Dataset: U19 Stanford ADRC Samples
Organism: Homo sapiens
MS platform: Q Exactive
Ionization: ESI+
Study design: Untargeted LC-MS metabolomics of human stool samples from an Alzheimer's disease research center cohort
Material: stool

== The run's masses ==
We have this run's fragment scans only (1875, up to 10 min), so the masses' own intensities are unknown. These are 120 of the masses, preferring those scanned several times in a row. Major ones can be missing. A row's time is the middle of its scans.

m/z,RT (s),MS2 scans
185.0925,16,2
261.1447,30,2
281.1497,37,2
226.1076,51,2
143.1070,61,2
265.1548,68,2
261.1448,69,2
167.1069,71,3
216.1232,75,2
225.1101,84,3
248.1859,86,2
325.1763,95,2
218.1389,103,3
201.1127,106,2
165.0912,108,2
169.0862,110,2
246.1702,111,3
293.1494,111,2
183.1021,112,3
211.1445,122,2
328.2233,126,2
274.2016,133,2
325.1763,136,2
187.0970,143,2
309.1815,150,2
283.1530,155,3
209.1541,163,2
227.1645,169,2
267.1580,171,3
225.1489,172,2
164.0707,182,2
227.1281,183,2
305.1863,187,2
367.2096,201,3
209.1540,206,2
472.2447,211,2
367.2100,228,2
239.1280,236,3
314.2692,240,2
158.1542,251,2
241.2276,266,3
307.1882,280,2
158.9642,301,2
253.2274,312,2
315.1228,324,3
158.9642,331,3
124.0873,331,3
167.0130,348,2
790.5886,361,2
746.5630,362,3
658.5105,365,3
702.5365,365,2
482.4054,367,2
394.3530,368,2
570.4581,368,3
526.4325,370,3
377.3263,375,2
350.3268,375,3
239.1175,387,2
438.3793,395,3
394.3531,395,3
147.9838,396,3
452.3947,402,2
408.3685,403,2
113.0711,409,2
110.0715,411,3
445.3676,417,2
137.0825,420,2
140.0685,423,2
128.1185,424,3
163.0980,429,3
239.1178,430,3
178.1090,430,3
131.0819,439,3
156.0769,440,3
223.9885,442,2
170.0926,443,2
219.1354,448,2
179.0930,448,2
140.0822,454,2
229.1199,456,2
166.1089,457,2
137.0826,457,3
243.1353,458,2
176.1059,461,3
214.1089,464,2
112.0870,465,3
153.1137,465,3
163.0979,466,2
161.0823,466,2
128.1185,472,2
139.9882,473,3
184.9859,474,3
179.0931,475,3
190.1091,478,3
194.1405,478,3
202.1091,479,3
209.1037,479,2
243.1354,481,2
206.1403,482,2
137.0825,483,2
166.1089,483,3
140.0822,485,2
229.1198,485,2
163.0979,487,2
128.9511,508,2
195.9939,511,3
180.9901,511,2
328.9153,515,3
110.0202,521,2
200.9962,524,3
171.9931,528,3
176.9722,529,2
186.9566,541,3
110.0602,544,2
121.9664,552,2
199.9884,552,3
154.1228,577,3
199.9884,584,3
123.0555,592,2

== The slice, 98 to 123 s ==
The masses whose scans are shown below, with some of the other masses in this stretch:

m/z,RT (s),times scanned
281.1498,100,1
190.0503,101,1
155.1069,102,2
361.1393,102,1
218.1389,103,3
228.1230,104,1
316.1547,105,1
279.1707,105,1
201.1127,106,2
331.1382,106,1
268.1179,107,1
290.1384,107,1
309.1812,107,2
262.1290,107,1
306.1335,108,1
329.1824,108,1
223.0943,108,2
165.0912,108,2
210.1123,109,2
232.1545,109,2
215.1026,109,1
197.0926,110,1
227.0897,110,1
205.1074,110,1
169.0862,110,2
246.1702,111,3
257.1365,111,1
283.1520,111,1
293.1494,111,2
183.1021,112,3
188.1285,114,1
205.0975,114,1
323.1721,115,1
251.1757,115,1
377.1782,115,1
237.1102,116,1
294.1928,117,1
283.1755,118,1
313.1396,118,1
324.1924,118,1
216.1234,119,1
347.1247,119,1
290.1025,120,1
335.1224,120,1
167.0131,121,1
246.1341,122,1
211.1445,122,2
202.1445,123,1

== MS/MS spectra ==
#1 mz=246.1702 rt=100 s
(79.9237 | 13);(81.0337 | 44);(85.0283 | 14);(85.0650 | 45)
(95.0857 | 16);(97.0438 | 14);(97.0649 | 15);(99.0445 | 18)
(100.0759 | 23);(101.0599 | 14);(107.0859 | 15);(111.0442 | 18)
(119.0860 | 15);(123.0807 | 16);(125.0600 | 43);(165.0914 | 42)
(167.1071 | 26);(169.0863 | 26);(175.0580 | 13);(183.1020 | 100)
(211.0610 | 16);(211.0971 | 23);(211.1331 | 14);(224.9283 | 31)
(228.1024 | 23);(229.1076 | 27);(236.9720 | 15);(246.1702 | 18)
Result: Ion formula probably C12H24NO4+.
Fragment ions:
- 81.0337 C5H5O+
- 85.0283 C4H5O2+
- 85.0650 C5H9O+
- 95.0857 C7H11+
- 97.0649 C6H9O+
- 99.0445 C5H7O2+
- 100.0759 C5H10NO+
- 101.0599 C5H9O2+
- 107.0859 C8H11+
- 111.0442 C6H7O2+
- 119.0860 C9H11+
- 123.0807 C8H11O+
- 125.0600 C7H9O2+
- 165.0914 C10H13O2+
- 167.1071 C10H15O2+
- 169.0863 C9H13O3+
- 183.1020 C10H15O3+
- 211.1331 C12H19O3+ loss of H2O + NH3
- 246.1702 C12H24NO4+ precursor

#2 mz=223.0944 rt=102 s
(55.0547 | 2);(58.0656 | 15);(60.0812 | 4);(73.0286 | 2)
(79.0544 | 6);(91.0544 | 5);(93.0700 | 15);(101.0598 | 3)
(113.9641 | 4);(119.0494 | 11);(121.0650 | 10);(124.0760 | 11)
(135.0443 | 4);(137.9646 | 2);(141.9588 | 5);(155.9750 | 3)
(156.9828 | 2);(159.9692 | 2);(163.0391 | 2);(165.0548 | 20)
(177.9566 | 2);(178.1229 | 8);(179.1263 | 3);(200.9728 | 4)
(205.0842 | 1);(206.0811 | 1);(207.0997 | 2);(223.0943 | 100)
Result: Likely formula C10H16O4 ([M+Na]+, ion C10H16NaO4+).

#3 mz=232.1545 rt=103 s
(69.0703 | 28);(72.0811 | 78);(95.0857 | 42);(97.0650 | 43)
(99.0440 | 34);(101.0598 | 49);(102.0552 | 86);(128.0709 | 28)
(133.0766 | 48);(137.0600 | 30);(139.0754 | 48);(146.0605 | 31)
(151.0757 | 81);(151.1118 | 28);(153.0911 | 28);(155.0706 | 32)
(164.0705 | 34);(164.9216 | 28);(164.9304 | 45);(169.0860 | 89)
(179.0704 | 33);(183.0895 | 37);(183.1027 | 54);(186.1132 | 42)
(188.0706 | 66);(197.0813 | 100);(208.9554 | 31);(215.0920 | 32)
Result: Ion formula probably C11H22NO4+.
Fragment ions:
- 69.0703 C5H9+
- 95.0857 C7H11+
- 97.0650 C6H9O+
- 99.0440 C5H7O2+
- 101.0598 C5H9O2+
- 137.0600 C8H9O2+
- 139.0754 C8H11O2+
- 151.0757 C9H11O2+
- 151.1118 C10H15O+
- 153.0911 C9H13O2+
- 155.0706 C8H11O3+
- 169.0860 C9H13O3+
- 183.1027 C10H15O3+
- 186.1132 C9H16NO3+ loss of C2H6O

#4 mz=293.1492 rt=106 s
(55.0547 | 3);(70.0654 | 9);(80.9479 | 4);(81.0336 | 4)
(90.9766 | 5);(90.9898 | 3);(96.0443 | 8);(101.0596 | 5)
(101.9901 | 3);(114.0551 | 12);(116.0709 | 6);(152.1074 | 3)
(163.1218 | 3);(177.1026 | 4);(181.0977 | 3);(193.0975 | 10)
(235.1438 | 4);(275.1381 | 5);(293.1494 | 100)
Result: Likely formula C15H20N2O4 ([M+H]+, ion C15H21N2O4+). This scan alone may not settle the call.
Fragment ions:
- 55.0547 C4H7+
- 70.0654 C4H8N+
- 81.0336 C5H5O+
- 96.0443 C5H6NO+
- 101.0596 C5H9O2+
- 114.0551 C5H8NO2+
- 116.0709 C5H10NO2+
- 152.1074 C9H14NO+
- 177.1026 C10H13N2O+
- 181.0977 C9H13N2O2+
- 193.0975 C10H13N2O2+
- 235.1438 C13H19N2O2+ loss of C2H2O2
- 293.1494 C15H21N2O4+ precursor

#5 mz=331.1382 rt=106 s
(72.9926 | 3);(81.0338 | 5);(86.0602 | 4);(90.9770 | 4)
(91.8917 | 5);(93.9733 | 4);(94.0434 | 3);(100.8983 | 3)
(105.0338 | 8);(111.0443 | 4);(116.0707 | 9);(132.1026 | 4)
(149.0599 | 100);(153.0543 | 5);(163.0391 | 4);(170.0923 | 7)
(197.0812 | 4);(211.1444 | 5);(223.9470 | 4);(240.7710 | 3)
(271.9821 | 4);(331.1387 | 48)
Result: Ion formula probably C14H20N4NaO4+. This ion alone may not settle the call.
Fragment ions:
- 81.0338 C5H5O+
- 105.0338 C7H5O+
- 111.0443 C6H7O2+
- 116.0707 C5H10NO2+
- 149.0599 C9H9O2+
- 153.0543 C8H9O3+
- 163.0391 C9H7O3+
- 170.0923 C7H12N3O2+
- 197.0812 C10H13O4+
- 211.1444 C11H19N2O2+
- 331.1387 C14H20N4NaO4+ precursor

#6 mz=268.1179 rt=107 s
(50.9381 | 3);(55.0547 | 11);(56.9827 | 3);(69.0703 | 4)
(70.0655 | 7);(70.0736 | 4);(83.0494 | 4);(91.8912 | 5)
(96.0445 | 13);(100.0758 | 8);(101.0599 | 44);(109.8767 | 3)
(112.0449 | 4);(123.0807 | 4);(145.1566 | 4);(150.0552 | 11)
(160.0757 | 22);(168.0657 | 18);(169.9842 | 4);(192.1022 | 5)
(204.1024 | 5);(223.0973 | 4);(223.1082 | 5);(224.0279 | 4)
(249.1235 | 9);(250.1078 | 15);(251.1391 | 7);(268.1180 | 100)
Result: Ion formula probably C13H18NO5+.
Fragment ions:
- 55.0547 C4H7+
- 69.0703 C5H9+
- 70.0655 C4H8N+
- 83.0494 C5H7O+
- 96.0445 C5H6NO+
- 100.0758 C5H10NO+
- 101.0599 C5H9O2+
- 123.0807 C8H11O+
- 150.0552 C8H8NO2+
- 160.0757 C10H10NO+
- 168.0657 C8H10NO3+
- 192.1022 C11H14NO2+ loss of C2H4O3
- 204.1024 C12H14NO2+ loss of CH2O2 + H2O
- 223.0973 C12H15O4+ loss of CH3NO
- 250.1078 C13H16NO4+ loss of H2O
- 268.1180 C13H18NO5+ precursor

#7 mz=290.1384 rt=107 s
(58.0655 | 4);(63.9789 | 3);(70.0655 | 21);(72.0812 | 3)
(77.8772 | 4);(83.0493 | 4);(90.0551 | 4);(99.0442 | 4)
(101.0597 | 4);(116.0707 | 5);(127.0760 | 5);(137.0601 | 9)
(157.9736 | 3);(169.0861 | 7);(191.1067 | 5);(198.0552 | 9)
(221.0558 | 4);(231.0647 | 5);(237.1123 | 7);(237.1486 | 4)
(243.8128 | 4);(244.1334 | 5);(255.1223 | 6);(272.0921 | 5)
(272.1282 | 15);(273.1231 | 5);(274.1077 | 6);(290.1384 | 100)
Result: Ion formula probably C16H20NO4+.
Fragment ions:
- 58.0655 C3H8N+
- 70.0655 C4H8N+
- 72.0812 C4H10N+
- 83.0493 C5H7O+
- 90.0551 C3H8NO2+
- 99.0442 C5H7O2+
- 101.0597 C5H9O2+
- 116.0707 C5H10NO2+
- 127.0760 C7H11O2+
- 137.0601 C8H9O2+
- 169.0861 C9H13O3+
- 191.1067 C12H15O2+ loss of C4H5NO2
- 231.0647 C13H11O4+ loss of C3H9N
- 237.1123 C13H17O4+ loss of C3H3N
- 244.1334 C15H18NO2+ loss of CH2O2
- 272.1282 C16H18NO3+ loss of H2O
- 274.1077 C15H16NO4+ loss of CH4
- 290.1384 C16H20NO4+ precursor

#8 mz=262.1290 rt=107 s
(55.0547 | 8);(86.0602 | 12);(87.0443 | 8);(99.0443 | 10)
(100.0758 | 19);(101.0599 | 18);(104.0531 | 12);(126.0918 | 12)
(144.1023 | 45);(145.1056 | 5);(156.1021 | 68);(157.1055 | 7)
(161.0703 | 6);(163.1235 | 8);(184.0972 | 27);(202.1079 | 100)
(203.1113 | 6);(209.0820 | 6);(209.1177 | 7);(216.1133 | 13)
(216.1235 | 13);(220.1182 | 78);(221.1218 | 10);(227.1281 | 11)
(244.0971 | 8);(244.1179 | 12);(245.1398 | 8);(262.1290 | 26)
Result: Likely formula C11H19NO6 ([M+H]+, ion C11H20NO6+). Class: Carboxylic acids and derivatives.
Fragment ions:
- 55.0547 C4H7+
- 86.0602 C4H8NO+
- 87.0443 C4H7O2+
- 99.0443 C5H7O2+
- 100.0758 C5H10NO+
- 101.0599 C5H9O2+
- 126.0918 C7H12NO+
- 144.1023 C7H14NO2+
- 156.1021 C8H14NO2+
- 184.0972 C9H14NO3+ loss of C2H6O3
- 202.1079 C9H16NO4+ loss of C2H4O2
- 209.0820 C11H13O4+ loss of 2 H2O + NH3
- 216.1235 C10H18NO4+ loss of CH2O2
- 220.1182 C9H18NO5+ loss of C2H2O
- 244.1179 C11H18NO5+ loss of H2O
- 262.1290 C11H20NO6+ precursor

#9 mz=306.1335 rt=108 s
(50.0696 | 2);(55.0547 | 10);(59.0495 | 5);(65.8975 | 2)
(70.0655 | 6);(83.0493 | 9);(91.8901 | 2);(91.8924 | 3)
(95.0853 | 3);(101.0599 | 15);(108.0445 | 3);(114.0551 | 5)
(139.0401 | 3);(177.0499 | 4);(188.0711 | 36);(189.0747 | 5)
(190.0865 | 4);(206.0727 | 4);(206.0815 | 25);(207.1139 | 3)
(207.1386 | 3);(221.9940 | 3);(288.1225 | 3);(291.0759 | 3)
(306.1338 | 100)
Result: Ion formula probably C16H20NO5+.
Fragment ions:
- 55.0547 C4H7+
- 59.0495 C3H7O+
- 70.0655 C4H8N+
- 83.0493 C5H7O+
- 95.0853 C7H11+
- 101.0599 C5H9O2+
- 108.0445 C6H6NO+
- 114.0551 C5H8NO2+
- 139.0401 C7H7O3+
- 188.0711 C11H10NO2+
- 190.0865 C11H12NO2+
- 206.0727 C15H10O+•
- 206.0815 C11H12NO3+
- 207.1386 C13H19O2+ loss of C3HNO3
- 288.1225 C16H18NO4+ loss of H2O
- 306.1338 C16H20NO5+ precursor

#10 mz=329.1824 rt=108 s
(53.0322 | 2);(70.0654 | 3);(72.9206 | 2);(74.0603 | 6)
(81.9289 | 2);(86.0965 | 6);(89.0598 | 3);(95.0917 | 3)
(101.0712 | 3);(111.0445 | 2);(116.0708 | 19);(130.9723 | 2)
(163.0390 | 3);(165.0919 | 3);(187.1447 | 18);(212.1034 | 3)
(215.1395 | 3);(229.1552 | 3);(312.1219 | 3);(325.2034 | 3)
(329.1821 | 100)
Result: Ion formula probably C14H25N4O5+. This scan alone may not settle the call.
Fragment ions:
- 70.0654 C4H8N+
- 74.0603 C3H8NO+
- 86.0965 C5H12N+
- 89.0598 C4H9O2+
- 101.0712 C4H9N2O+
- 111.0445 C6H7O2+
- 116.0708 C5H10NO2+
- 163.0390 C9H7O3+
- 165.0919 C10H13O2+
- 187.1447 C9H19N2O2+
- 212.1034 C9H14N3O3+
- 215.1395 C10H19N2O3+
- 229.1552 C11H21N2O3+
- 329.1821 C14H25N4O5+ precursor
Structure candidates for C14H24N4O5 [M+H]+, most likely first:
- CC(N)C(=O)NC(C)C(=O)NC(C)C(=O)N1CCCC1C(=O)O: 22%
- Asn-Val-Pro, CC(C)C(NC(=O)C(N)CC(N)=O)C(=O)N1CCCC1C(=O)O: 5%
- not listed: 73%

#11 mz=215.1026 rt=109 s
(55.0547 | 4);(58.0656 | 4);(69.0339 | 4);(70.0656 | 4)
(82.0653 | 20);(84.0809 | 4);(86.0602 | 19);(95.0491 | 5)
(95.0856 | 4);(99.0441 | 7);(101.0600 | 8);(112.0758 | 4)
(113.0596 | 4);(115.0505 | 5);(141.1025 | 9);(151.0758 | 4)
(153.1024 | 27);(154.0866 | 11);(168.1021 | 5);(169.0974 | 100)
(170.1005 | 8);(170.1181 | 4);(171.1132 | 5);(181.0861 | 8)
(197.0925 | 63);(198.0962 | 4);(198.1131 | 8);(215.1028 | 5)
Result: Likely formula C9H14N2O4 ([M+H]+, ion C9H15N2O4+).
Fragment ions:
- 58.0656 C3H8N+
- 69.0339 C4H5O+
- 82.0653 C5H8N+
- 86.0602 C4H8NO+
- 95.0491 C6H7O+
- 99.0441 C5H7O2+
- 101.0600 C5H9O2+
- 112.0758 C6H10NO+
- 115.0505 C4H7N2O2+
- 141.1025 C7H13N2O+ loss of C2H2O3
- 153.1024 C8H13N2O+ loss of CH2O3
- 154.0866 C8H12NO2+ loss of CH3NO2
- 169.0974 C8H13N2O2+ loss of CH2O2
- 171.1132 C8H15N2O2+ loss of CO2
- 197.0925 C9H13N2O3+ loss of H2O
- 215.1028 C9H15N2O4+ precursor

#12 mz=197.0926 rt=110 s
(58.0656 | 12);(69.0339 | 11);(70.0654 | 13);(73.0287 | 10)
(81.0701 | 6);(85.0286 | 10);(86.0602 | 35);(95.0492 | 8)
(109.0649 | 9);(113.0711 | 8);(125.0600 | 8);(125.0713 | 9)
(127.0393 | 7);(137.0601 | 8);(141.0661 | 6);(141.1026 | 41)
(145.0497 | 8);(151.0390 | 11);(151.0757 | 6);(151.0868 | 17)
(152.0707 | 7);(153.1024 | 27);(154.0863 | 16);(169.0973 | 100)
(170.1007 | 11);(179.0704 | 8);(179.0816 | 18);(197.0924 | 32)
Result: Elutes with scan 11, and the two masses fit one molecule, C9H14N2O4, as [M+H]+ there and [M+H-H2O]+ here. So this ion is probably C9H13N2O3+.
Fragment ions:
- 58.0656 C3H8N+
- 69.0339 C4H5O+
- 70.0654 C4H8N+
- 73.0287 C3H5O2+
- 81.0701 C6H9+
- 85.0286 C4H5O2+
- 86.0602 C4H8NO+
- 95.0492 C6H7O+
- 109.0649 C7H9O+ loss of C2H4N2O2
- 113.0711 C5H9N2O+ loss of C4H4O2
- 125.0600 C7H9O2+ loss of C2H4N2O
- 125.0713 C6H9N2O+ loss of C3H4O2
- 127.0393 C6H7O3+ loss of C3H6N2
- 137.0601 C8H9O2+ loss of CH4N2O
- 141.0661 C6H9N2O2+ loss of C3H4O
- 141.1026 C7H13N2O+ loss of C2O2
- 151.0390 C8H7O3+ loss of CH6N2
- 151.0868 C8H11N2O+ loss of CH2O2
- 152.0707 C8H10NO2+ loss of CH3NO
- 153.1024 C8H13N2O+ loss of CO2
- 154.0863 C8H12NO2+ loss of HNCO
- 169.0973 C8H13N2O2+ loss of CO
- 179.0816 C9H11N2O2+ loss of H2O
- 197.0924 C9H13N2O3+ precursor

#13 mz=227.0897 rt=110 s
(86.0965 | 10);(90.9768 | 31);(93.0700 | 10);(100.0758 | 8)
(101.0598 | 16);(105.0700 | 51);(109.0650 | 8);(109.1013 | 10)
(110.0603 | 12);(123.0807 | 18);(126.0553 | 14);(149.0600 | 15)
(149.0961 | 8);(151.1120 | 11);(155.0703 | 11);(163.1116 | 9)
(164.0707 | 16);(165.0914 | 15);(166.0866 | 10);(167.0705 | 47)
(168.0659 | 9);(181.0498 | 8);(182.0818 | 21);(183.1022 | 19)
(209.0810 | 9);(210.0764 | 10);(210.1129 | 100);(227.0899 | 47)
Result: Ion formula C9H16NaO5+; adduct and structure open. This ion alone may not settle the call.

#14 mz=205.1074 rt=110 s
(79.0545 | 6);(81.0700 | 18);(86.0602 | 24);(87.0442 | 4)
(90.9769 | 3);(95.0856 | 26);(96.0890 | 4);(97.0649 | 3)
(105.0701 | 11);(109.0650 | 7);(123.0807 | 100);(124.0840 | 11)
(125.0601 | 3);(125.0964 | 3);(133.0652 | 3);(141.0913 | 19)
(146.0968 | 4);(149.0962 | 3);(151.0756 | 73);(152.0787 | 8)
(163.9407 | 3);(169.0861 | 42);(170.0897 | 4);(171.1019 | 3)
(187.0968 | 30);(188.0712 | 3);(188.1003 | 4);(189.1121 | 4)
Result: Likely formula C9H16O5 ([M+H]+, ion C9H17O5+).
Fragment ions:
- 79.0545 C6H7+
- 81.0700 C6H9+
- 87.0442 C4H7O2+
- 95.0856 C7H11+
- 105.0701 C8H9+
- 109.0650 C7H9O+
- 123.0807 C8H11O+
- 141.0913 C8H13O2+ loss of CH2O2 + H2O
- 151.0756 C9H11O2+ loss of 3 H2O
- 169.0861 C9H13O3+ loss of 2 H2O
- 187.0968 C9H15O4+ loss of H2O

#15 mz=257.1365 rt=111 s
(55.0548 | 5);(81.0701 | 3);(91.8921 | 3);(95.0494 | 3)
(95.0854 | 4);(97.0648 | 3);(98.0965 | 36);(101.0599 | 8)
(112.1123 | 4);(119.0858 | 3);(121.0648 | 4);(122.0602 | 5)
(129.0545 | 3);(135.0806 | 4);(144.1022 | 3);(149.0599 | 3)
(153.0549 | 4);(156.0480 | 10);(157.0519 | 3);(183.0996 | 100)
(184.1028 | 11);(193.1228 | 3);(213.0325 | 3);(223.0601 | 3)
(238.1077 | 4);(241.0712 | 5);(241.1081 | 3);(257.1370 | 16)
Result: Likely formula C11H22O5 ([M+Na]+, ion C11H22NaO5+). This scan alone may not settle the call.
Fragment ions:
- 55.0548 C4H7+
- 101.0599 C5H9O2+
- 135.0806 C9H11O+
- 183.0996 C8H16NaO3+ loss of C3H6O2
- 257.1370 C11H22NaO5+ precursor

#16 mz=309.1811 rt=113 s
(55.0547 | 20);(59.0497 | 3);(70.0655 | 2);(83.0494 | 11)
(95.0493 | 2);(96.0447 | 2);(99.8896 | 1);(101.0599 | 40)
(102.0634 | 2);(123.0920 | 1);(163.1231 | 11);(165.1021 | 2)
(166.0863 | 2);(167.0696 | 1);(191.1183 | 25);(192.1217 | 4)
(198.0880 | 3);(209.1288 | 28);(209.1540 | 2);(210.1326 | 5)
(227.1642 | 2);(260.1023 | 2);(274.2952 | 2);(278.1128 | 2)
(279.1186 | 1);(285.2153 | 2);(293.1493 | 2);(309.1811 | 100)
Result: Ion formula C16H25N2O4+; adduct and structure open.
Fragment ions:
- 55.0547 C4H7+
- 59.0497 C3H7O+
- 83.0494 C5H7O+
- 95.0493 C6H7O+
- 96.0447 C5H6NO+
- 101.0599 C5H9O2+
- 163.1231 C10H15N2+
- 165.1021 C9H13N2O+
- 191.1183 C11H15N2O+
- 209.1288 C11H17N2O2+
- 209.1540 C13H21O2+
- 227.1642 C13H23O3+ loss of C3H2N2O
- 293.1493 C15H21N2O4+ loss of CH4
- 309.1811 C16H25N2O4+ precursor

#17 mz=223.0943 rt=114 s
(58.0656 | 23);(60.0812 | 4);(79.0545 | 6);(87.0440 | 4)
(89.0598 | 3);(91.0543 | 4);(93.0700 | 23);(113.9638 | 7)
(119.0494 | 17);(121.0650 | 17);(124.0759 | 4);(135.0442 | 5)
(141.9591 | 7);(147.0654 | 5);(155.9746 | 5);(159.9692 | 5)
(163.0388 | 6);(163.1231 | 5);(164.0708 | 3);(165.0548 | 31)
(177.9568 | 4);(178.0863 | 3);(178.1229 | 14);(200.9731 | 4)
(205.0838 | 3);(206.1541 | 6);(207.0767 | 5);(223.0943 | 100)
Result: Likely formula C10H16O4 ([M+Na]+, ion C10H16NaO4+).

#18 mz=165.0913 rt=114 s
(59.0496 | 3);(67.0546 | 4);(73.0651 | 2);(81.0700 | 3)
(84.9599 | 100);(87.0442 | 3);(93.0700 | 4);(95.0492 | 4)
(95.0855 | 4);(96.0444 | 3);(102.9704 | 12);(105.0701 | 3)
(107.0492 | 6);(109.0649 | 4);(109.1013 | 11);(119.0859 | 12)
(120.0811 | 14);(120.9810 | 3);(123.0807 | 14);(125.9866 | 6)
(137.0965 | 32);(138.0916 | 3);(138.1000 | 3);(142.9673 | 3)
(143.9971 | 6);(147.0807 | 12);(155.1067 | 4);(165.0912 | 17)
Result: Losses from the precursor: H2O to 147.0807, CO to 137.0965, C2H2O to 123.0807, CH2O2 to 119.0859. Small ions: 137.0965 C9H13O+, 123.0807 C8H11O+, 120.0811 C8H10N+, 119.0859 C9H11+, 109.1013 C8H13+, 107.0492 C7H7O+.

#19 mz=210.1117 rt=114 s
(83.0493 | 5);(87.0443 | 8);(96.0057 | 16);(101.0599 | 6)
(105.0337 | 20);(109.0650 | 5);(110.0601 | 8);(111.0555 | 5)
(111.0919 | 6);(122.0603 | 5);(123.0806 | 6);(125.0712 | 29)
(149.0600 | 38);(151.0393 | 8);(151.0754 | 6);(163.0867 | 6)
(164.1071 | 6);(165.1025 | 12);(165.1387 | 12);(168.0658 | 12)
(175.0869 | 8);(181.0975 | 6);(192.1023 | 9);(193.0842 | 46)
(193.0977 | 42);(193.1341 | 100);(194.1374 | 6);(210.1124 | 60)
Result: Ion formula C11H16NO3+; adduct and structure open. This scan alone may not settle the call. Some main peaks are unassigned, so the spectrum may be mixed.

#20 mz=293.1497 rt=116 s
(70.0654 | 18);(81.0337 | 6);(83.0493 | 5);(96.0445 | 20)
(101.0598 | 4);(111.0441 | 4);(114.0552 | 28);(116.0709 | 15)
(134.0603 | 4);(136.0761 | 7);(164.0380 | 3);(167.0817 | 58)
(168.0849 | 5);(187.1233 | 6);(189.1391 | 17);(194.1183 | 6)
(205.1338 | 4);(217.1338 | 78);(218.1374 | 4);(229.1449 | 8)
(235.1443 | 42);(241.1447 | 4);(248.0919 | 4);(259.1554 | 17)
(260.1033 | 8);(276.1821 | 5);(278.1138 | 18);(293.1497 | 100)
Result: Ion formula probably C15H21N2O4+.
Fragment ions:
- 70.0654 C4H8N+
- 81.0337 C5H5O+
- 83.0493 C5H7O+
- 96.0445 C5H6NO+
- 101.0598 C5H9O2+
- 111.0441 C6H7O2+
- 114.0552 C5H8NO2+
- 116.0709 C5H10NO2+
- 134.0603 C8H8NO+
- 136.0761 C8H10NO+
- 167.0817 C8H11N2O2+
- 187.1233 C12H15N2+
- 189.1391 C12H17N2+
- 194.1183 C11H16NO2+ loss of C4H5NO2
- 205.1338 C12H17N2O+ loss of C3H4O3
- 217.1338 C13H17N2O+ loss of C2H4O3
- 235.1443 C13H19N2O2+ loss of C2H2O2
- 248.0919 C13H14NO4+ loss of C2H7N
- 293.1497 C15H21N2O4+ precursor

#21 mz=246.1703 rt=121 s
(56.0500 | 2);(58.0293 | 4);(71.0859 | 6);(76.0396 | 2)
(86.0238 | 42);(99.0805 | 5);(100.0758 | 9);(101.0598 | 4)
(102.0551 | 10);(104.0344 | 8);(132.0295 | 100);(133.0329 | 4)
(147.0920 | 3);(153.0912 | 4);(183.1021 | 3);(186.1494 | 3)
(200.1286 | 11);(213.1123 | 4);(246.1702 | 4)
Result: Ion formula probably C12H24NO4+.
Fragment ions:
- 71.0859 C5H11+
- 86.0238 C3H4NO2+
- 99.0805 C6H11O+
- 100.0758 C5H10NO+
- 102.0551 C4H8NO2+
- 104.0344 C3H6NO3+
- 132.0295 C4H6NO4+
- 200.1286 C10H18NO3+ loss of C2H6O
- 246.1702 C12H24NO4+ precursor

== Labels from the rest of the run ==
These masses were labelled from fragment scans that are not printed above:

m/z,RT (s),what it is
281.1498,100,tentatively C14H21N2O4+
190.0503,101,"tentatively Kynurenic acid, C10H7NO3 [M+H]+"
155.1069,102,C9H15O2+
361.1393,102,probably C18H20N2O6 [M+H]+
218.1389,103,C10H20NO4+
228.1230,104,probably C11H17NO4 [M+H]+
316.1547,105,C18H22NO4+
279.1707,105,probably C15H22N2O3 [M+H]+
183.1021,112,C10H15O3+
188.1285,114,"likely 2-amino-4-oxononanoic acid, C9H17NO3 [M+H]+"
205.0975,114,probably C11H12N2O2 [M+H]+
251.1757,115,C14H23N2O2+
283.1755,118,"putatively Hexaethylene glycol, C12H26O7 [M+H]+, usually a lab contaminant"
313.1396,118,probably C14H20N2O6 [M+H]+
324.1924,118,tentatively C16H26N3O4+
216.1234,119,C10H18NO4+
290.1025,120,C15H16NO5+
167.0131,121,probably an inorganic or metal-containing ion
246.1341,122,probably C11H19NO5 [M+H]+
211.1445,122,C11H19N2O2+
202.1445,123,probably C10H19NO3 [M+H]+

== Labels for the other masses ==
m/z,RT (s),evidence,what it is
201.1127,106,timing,probably [M+H]+ of the molecule that gives 223.0943 (C10H16O4)
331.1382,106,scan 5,tentatively C14H20N4NaO4+
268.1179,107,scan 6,tentatively C13H18NO5+
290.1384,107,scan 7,tentatively C16H20NO4+
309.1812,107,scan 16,C16H25N2O4+
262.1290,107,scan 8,probably C11H19NO6 [M+H]+
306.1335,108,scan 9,tentatively C16H20NO5+
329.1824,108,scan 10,tentatively C14H25N4O5+
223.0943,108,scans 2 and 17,probably C10H16O4 [M+Na]+
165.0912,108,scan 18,unknown
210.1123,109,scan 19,probably C11H16NO3+ (the spectrum may be mixed)
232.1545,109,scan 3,tentatively C11H22NO4+
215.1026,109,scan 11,probably C9H14N2O4 [M+H]+
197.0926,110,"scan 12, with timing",probably [M+H-H2O]+ of the molecule that gives 215.1026 (C9H14N2O4)
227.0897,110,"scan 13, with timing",probably [M+Na]+ of the molecule that gives 205.1074 (C9H16O5)
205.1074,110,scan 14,probably C9H16O5 [M+H]+
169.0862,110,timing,probably [M+H-2H2O]+ of the molecule that gives 205.1074 (C9H16O5)
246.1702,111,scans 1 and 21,tentatively C12H24NO4+
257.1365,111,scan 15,probably C11H22O5 [M+Na]+
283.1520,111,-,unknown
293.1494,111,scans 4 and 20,probably C15H20N2O4 [M+H]+
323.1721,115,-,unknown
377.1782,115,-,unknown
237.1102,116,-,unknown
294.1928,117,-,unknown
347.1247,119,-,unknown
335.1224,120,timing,probably [M+Na]+ of the molecule that gives 313.1396 (C14H20N2O6)

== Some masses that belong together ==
- At 108 s, 2 masses probably come from one molecule, C10H16O4: 223.0943 [M+Na]+ and 201.1127 [M+H]+.
- At 109 s, 2 masses probably come from one molecule, C9H14N2O4: 215.1026 [M+H]+ and 197.0926 [M+H-H2O]+.
- At 110 s, 3 masses probably come from one molecule, C9H16O5: 205.1074 [M+H]+, 227.0897 [M+Na]+ and 169.0862 [M+H-2H2O]+.
- At 118 s, 2 masses probably come from one molecule, C14H20N2O6: 313.1396 [M+H]+ and 335.1224 [M+Na]+.